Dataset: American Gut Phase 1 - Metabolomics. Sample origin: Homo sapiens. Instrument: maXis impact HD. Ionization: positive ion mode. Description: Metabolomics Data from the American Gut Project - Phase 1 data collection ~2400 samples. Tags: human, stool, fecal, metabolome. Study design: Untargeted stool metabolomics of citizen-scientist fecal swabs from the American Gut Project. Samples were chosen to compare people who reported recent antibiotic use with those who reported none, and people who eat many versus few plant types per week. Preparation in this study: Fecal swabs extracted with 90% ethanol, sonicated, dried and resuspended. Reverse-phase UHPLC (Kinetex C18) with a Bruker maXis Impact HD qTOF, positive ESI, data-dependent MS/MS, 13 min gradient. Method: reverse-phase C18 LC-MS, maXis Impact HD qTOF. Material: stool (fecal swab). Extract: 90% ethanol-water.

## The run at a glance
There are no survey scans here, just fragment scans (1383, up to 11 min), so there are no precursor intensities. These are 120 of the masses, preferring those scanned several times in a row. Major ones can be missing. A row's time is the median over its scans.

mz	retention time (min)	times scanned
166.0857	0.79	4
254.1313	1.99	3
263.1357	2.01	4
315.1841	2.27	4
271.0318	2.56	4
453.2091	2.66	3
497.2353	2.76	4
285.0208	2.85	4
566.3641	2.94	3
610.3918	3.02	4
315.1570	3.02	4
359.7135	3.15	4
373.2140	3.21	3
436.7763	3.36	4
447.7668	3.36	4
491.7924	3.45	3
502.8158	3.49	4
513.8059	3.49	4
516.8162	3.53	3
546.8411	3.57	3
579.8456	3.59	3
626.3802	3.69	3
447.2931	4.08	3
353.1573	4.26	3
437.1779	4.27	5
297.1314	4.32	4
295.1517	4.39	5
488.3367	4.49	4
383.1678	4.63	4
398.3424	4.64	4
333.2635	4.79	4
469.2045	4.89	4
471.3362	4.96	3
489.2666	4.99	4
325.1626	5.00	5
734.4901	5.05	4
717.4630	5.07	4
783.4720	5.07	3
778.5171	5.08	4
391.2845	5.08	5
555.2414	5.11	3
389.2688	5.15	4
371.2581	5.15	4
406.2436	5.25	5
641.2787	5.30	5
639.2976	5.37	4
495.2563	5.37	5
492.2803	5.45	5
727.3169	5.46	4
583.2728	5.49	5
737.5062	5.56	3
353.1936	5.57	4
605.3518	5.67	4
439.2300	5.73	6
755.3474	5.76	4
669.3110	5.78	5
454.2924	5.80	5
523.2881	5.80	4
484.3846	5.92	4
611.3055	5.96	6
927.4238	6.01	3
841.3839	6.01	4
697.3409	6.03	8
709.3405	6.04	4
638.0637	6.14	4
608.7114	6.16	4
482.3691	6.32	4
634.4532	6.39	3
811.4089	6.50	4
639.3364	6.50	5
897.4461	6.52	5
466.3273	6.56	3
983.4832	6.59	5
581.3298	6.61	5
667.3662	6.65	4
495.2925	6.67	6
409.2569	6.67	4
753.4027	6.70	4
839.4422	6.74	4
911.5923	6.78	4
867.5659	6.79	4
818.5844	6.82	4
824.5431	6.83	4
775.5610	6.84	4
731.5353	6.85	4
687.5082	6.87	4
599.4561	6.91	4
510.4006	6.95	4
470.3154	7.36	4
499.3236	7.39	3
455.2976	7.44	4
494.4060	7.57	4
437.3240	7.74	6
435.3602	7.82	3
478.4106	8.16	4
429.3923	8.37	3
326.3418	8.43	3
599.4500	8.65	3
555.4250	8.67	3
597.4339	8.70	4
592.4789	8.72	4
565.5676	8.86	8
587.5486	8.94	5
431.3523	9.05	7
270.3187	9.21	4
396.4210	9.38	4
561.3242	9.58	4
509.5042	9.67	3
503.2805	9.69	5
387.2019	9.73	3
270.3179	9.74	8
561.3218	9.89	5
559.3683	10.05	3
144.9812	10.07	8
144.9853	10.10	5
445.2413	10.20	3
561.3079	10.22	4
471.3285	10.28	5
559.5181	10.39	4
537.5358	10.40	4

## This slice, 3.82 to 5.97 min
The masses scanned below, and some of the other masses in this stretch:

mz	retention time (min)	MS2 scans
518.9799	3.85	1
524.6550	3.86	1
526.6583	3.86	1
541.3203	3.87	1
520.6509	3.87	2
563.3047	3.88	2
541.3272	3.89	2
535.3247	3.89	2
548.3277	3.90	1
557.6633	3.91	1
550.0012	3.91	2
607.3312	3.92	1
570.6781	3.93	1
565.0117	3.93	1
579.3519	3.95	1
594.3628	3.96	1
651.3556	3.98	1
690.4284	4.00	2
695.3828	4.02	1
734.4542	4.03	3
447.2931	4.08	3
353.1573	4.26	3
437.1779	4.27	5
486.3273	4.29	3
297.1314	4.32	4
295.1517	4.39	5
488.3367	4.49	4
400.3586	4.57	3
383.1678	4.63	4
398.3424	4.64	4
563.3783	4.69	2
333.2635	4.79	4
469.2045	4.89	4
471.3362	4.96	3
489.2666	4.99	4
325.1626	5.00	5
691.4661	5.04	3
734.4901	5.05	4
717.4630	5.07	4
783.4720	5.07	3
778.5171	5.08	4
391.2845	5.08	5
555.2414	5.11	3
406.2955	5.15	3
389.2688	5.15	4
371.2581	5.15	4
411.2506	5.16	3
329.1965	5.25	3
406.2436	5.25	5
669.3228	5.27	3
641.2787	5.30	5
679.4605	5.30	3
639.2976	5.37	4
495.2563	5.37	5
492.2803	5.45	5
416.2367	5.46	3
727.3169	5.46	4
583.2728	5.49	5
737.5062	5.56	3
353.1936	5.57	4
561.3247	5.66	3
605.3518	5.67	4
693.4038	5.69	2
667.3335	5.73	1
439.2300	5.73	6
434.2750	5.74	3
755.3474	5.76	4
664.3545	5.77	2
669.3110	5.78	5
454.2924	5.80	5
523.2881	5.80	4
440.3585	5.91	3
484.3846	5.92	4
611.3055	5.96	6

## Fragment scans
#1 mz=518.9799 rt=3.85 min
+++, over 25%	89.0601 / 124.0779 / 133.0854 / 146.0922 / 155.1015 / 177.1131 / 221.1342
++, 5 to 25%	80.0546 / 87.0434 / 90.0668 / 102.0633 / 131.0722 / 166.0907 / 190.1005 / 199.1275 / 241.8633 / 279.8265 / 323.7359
Small ions: 89.0601 C4H9O2+, 87.0434 C4H7O2+. Possible markers: 89.0601 (polyethylene glycol unit). Formula: undetermined. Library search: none.

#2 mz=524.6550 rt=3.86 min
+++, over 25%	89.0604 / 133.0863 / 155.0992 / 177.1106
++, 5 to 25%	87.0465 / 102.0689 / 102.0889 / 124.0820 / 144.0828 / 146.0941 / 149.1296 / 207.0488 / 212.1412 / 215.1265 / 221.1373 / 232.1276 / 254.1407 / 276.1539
Small ions: 133.0863 C6H13O3+, 89.0604 C4H9O2+. Possible markers: 133.0863 (polyethylene glycol unit), 89.0604 (polyethylene glycol unit). Formula: undetermined. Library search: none.

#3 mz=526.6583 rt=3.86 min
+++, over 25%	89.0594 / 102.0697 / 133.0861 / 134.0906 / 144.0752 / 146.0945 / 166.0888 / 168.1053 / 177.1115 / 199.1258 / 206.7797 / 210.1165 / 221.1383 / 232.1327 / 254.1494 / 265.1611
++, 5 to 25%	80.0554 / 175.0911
Small ions: 133.0861 C6H13O3+, 89.0594 C4H9O2+. Possible markers: 133.0861 (polyethylene glycol unit), 89.0594 (polyethylene glycol unit). Formula: undetermined. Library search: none.

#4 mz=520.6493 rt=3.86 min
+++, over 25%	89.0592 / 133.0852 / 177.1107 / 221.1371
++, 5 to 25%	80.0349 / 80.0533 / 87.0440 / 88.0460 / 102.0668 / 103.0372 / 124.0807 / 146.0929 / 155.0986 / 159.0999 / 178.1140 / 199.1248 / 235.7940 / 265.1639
Small ions: 89.0592 C4H9O2+, 87.0440 C4H7O2+. Possible markers: 89.0592 (polyethylene glycol unit). Formula: undetermined. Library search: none.

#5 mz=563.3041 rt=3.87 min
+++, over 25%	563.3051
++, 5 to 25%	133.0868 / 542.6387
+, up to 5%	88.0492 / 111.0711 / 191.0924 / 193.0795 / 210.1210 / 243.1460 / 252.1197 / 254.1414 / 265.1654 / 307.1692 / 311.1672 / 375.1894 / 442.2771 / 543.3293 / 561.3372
Ion formula probably C25H48NaO12+. This ion alone may not settle the call.

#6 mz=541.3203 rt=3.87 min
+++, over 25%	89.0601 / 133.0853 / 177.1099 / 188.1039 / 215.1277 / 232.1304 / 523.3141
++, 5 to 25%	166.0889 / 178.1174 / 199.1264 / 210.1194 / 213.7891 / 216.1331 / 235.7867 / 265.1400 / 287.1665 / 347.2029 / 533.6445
C25H49O12+; most likely C25H48O12 as [M+H]+. No structure assigned. A better scan would help confirm this.
Peaks: m/z 215.1277 C11H19O4+; m/z 133.0853 C6H13O3+; m/z 89.0601 C4H9O2+
Structure candidates for C25H48O12 [M+H]+, most likely first: O=C(O)CCCCCCCC(=O)OCCOCCOCCOCCOCCOCCOCCOCCO (in silico): 0.15; something else: 0.85

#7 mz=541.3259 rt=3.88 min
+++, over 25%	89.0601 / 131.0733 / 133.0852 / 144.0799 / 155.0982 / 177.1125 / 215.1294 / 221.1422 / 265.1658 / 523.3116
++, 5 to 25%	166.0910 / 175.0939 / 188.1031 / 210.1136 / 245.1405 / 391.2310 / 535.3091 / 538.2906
Small ions: 144.0799 C10H10N+, 89.0601 C4H9O2+. Possible markers: 89.0601 (polyethylene glycol unit). Formula: undetermined. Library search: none.

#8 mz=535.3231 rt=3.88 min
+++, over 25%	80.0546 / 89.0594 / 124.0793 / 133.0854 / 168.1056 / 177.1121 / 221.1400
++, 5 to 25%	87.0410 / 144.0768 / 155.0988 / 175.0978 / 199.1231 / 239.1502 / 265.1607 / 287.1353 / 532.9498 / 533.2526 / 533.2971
Small ions: 89.0594 C4H9O2+. Possible markers: 89.0594 (polyethylene glycol unit). Formula: undetermined. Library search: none.

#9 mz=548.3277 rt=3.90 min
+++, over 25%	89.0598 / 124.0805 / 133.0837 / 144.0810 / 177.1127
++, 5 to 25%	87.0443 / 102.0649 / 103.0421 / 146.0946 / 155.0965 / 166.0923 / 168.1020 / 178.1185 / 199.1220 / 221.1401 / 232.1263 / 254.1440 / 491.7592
Small ions: 144.0810 C10H10N+, 89.0598 C4H9O2+, 87.0443 C4H7O2+. Possible markers: 89.0598 (polyethylene glycol unit). Formula: undetermined. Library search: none.

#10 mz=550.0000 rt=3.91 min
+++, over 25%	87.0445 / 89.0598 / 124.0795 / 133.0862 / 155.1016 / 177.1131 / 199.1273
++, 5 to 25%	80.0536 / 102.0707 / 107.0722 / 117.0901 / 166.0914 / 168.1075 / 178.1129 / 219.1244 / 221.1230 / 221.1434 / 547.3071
Small ions: 133.0862 C6H13O3+, 89.0598 C4H9O2+, 87.0445 C4H7O2+. Possible markers: 133.0862 (polyethylene glycol unit), 89.0598 (polyethylene glycol unit). Formula: undetermined. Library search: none.

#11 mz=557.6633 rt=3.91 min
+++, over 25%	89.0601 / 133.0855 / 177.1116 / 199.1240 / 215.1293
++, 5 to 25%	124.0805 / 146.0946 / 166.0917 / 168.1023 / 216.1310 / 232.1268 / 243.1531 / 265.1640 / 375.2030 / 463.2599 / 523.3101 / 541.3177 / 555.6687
Small ions: 89.0601 C4H9O2+. Possible markers: 89.0601 (polyethylene glycol unit). Formula: undetermined. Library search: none.

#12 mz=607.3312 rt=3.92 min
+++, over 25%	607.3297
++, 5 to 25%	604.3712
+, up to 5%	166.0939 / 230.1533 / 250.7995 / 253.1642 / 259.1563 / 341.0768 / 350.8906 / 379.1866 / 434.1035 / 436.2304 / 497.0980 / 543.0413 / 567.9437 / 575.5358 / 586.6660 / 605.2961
Ion formula probably C29H51O13+. A better scan would help confirm this.

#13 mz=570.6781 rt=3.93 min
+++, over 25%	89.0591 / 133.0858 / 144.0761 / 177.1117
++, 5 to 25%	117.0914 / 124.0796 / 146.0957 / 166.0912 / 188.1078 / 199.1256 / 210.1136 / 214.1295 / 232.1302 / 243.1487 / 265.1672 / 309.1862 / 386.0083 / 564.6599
Small ions: 146.0957 C10H12N+, 144.0761 C5H10N3O2+, 117.0914 C6H13O2+, 89.0591 C4H9O2+. Possible markers: 89.0591 (polyethylene glycol unit). Formula: undetermined. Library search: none.

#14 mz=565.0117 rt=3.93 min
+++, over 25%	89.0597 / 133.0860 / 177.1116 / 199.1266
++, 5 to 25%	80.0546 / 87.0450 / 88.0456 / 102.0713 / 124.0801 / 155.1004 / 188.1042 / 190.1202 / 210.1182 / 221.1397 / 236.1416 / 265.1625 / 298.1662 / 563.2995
Small ions: 133.0860 C6H13O3+, 89.0597 C4H9O2+. Possible markers: 133.0860 (polyethylene glycol unit), 89.0597 (polyethylene glycol unit). Formula: undetermined. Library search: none.

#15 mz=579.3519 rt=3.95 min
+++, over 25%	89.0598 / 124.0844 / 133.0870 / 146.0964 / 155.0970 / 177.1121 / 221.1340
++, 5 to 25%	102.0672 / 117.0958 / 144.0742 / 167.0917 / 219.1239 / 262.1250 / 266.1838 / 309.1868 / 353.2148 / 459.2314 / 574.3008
Ion formula probably C32H51O9+. A better scan would help confirm this.

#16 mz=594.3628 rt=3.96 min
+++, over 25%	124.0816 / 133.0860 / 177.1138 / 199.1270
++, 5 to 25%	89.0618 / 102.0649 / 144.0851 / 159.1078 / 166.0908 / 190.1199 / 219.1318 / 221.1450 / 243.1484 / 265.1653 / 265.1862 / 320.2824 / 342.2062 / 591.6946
Small ions: 133.0860 C6H13O3+. Possible markers: 133.0860 (polyethylene glycol unit). Formula: undetermined. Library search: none.

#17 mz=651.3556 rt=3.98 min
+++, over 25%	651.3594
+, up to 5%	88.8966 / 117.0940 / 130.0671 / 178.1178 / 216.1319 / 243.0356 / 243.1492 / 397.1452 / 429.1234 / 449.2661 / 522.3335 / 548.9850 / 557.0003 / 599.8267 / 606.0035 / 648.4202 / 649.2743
Ion formula probably C29H56NaO14+. This ion alone may not settle the call.

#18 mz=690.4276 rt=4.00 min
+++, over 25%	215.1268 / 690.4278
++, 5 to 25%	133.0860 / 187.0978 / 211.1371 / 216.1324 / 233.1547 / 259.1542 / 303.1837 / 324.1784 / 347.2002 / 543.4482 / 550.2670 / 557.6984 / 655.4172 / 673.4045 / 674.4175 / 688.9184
Ion formula probably C31H64NO15+. This ion alone may not settle the call.
Peaks: m/z 690.4278 C31H64NO15+ (precursor); m/z 550.2670 C21H44NO15+; m/z 347.2002 C24H27O2+; m/z 324.1784 C17H26NO5+; m/z 303.1837 C18H25NO3+•; m/z 259.1542 C13H23O5+; m/z 215.1268 C11H19O4+; m/z 133.0860 C6H13O3+

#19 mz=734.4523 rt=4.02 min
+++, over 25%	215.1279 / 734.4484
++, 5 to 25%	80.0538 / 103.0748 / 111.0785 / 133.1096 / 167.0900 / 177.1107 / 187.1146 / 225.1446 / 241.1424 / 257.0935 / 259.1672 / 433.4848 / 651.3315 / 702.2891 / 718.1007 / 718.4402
The ion is C33H68NO16+. A better scan would help confirm this.

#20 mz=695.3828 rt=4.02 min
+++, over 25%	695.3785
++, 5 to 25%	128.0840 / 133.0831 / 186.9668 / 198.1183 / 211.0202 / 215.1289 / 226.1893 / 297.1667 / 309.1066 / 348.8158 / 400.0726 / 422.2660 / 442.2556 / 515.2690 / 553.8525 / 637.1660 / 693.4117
Ion formula probably C31H60NaO15+. This ion alone may not settle the call.

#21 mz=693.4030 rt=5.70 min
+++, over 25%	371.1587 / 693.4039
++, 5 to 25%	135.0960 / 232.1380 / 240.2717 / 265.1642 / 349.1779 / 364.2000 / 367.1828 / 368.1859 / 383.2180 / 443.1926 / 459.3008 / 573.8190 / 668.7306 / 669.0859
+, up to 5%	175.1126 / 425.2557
Ion formula probably C32H62NaO14+. This ion alone may not settle the call.

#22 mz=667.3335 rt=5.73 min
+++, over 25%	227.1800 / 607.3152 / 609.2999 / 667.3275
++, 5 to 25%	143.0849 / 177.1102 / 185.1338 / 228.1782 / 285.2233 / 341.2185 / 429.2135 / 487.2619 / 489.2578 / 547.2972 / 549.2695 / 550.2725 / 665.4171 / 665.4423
Ion formula probably C32H52NaO13+. A better scan would help confirm this.

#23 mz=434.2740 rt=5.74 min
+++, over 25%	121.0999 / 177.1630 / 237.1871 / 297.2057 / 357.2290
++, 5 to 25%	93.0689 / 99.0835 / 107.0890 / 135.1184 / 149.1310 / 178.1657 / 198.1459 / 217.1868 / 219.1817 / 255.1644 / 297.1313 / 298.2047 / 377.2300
The ion is C21H40NO8+. A better scan would help confirm this.

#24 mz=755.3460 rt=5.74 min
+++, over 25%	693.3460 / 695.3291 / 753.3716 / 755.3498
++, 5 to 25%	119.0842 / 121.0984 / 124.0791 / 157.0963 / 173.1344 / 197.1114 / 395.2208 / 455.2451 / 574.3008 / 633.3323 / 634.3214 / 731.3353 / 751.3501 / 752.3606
Ion formula probably C35H56NaO16+. This ion alone may not settle the call.

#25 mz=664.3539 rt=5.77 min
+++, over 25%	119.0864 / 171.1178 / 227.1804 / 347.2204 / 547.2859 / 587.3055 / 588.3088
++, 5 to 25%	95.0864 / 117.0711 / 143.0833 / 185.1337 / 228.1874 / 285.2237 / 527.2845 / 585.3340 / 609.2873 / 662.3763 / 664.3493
Ion formula probably C31H54NO14+. This ion alone may not settle the call.

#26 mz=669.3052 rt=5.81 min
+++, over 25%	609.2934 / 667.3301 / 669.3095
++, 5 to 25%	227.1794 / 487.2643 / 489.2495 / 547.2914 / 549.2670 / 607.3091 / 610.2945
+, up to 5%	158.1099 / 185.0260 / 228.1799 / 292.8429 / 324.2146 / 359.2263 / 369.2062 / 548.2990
Ion formula probably C31H50NaO14+. A better scan would help confirm this.

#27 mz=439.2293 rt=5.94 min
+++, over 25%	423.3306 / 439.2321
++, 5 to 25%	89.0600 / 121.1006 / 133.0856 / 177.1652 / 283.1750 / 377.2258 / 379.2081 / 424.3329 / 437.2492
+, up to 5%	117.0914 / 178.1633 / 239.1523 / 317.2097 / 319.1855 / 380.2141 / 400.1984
C21H36NaO8+; most likely C21H36O8 as [M+Na]+. No structure assigned.

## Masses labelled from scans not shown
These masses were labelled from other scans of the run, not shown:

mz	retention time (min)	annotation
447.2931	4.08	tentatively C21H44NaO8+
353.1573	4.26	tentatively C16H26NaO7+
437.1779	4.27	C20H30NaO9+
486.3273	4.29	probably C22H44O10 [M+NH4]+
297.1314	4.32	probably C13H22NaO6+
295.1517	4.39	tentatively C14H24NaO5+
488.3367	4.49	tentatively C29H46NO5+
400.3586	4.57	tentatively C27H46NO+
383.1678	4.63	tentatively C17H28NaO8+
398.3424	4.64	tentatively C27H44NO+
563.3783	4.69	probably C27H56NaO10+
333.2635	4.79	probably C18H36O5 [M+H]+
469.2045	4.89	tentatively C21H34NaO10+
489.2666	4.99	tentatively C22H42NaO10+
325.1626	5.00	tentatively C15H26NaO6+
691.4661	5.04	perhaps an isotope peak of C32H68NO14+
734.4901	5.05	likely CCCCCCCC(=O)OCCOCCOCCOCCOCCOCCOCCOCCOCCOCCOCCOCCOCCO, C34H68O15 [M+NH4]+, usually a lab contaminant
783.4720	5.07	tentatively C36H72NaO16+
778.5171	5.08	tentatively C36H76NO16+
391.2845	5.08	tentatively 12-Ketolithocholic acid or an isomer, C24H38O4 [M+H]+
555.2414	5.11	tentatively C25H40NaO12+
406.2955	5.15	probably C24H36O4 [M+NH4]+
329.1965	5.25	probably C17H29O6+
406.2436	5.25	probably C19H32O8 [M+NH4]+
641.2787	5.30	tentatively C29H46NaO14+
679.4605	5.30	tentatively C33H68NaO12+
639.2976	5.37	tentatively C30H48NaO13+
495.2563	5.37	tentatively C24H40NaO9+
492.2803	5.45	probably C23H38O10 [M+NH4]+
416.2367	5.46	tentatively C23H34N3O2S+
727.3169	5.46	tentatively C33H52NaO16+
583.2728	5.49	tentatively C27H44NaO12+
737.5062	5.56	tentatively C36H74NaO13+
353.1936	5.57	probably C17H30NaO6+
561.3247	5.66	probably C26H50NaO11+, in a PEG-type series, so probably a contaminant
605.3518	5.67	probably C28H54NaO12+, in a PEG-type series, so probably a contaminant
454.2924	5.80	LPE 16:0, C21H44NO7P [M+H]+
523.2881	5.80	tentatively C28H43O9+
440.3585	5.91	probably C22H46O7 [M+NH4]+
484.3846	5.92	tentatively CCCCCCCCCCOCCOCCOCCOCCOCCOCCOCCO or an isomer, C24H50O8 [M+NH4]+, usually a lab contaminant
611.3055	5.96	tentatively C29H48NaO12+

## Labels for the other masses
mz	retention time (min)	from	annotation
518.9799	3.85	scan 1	unassigned
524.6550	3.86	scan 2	unassigned
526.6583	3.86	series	likely a PEG-type polymer or detergent, one of a series with steps of C2H4O
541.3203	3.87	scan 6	probably C25H48O12 [M+H]+
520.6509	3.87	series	likely a PEG-type polymer or detergent, one of a series with steps of C2H4O
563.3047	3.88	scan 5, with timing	probably [M+Na]+ of the molecule that gives 541.3203 (C25H48O12)
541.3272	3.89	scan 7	unassigned
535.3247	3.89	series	likely a PEG-type polymer or detergent, one of a series with steps of C2H4O
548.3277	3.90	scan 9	unassigned
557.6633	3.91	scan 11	unassigned
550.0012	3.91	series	likely a PEG-type polymer or detergent, one of a series with steps of C2H4O
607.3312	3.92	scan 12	tentatively C29H51O13+, in a PEG-type series, so probably a contaminant
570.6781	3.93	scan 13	unassigned
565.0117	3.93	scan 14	unassigned
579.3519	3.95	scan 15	tentatively C32H51O9+, in a PEG-type series, so probably a contaminant
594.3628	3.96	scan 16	unassigned
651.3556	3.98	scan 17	tentatively C29H56NaO14+, in a PEG-type series, so probably a contaminant
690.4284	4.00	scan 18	tentatively C31H64NO15+
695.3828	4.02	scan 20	tentatively C31H60NaO15+, in a PEG-type series, so probably a contaminant
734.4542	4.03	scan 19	probably C33H68NO16+
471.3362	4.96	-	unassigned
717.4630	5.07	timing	probably [M+H]+ of the molecule that gives 734.4901 (C34H68O15), usually a lab contaminant
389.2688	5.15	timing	probably [M+H]+ of the molecule that gives 406.2955 (C24H36O4)
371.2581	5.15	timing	probably [M+H-H2O]+ of the molecule that gives 406.2955 (C24H36O4)
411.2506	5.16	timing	probably [M+Na]+ of the molecule that gives 406.2955 (C24H36O4)
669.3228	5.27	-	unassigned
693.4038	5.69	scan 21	tentatively C32H62NaO14+, in a PEG-type series, so probably a contaminant
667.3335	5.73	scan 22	tentatively C32H52NaO13+
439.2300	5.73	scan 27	probably C21H36O8 [M+Na]+
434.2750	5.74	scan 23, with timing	probably [M+NH4]+ of the molecule that gives 439.2300 (C21H36O8)
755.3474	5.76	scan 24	tentatively C35H56NaO16+
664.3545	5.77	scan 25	tentatively C31H54NO14+
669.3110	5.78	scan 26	tentatively C31H50NaO14+

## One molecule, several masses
- At 3.87 min, 2 masses probably come from one molecule, C25H48O12: 541.3203 [M+H]+ and 563.3047 [M+Na]+.
- At 5.05 min, 2 masses probably come from one molecule, likely CCCCCCCC(=O)OCCOCCOCCOCCOCCOCCOCCOCCOCCOCCOCCOCCOCCO (C34H68O15), usually a lab contaminant: 734.4901 [M+NH4]+ and 717.4630 [M+H]+.
- At 5.15 min, 4 masses probably come from one molecule, C24H36O4: 406.2955 [M+NH4]+, 389.2688 [M+H]+, 411.2506 [M+Na]+ and 371.2581 [M+H-H2O]+.
- At 5.73 min, 2 masses probably come from one molecule, C21H36O8: 439.2300 [M+Na]+ and 434.2750 [M+NH4]+.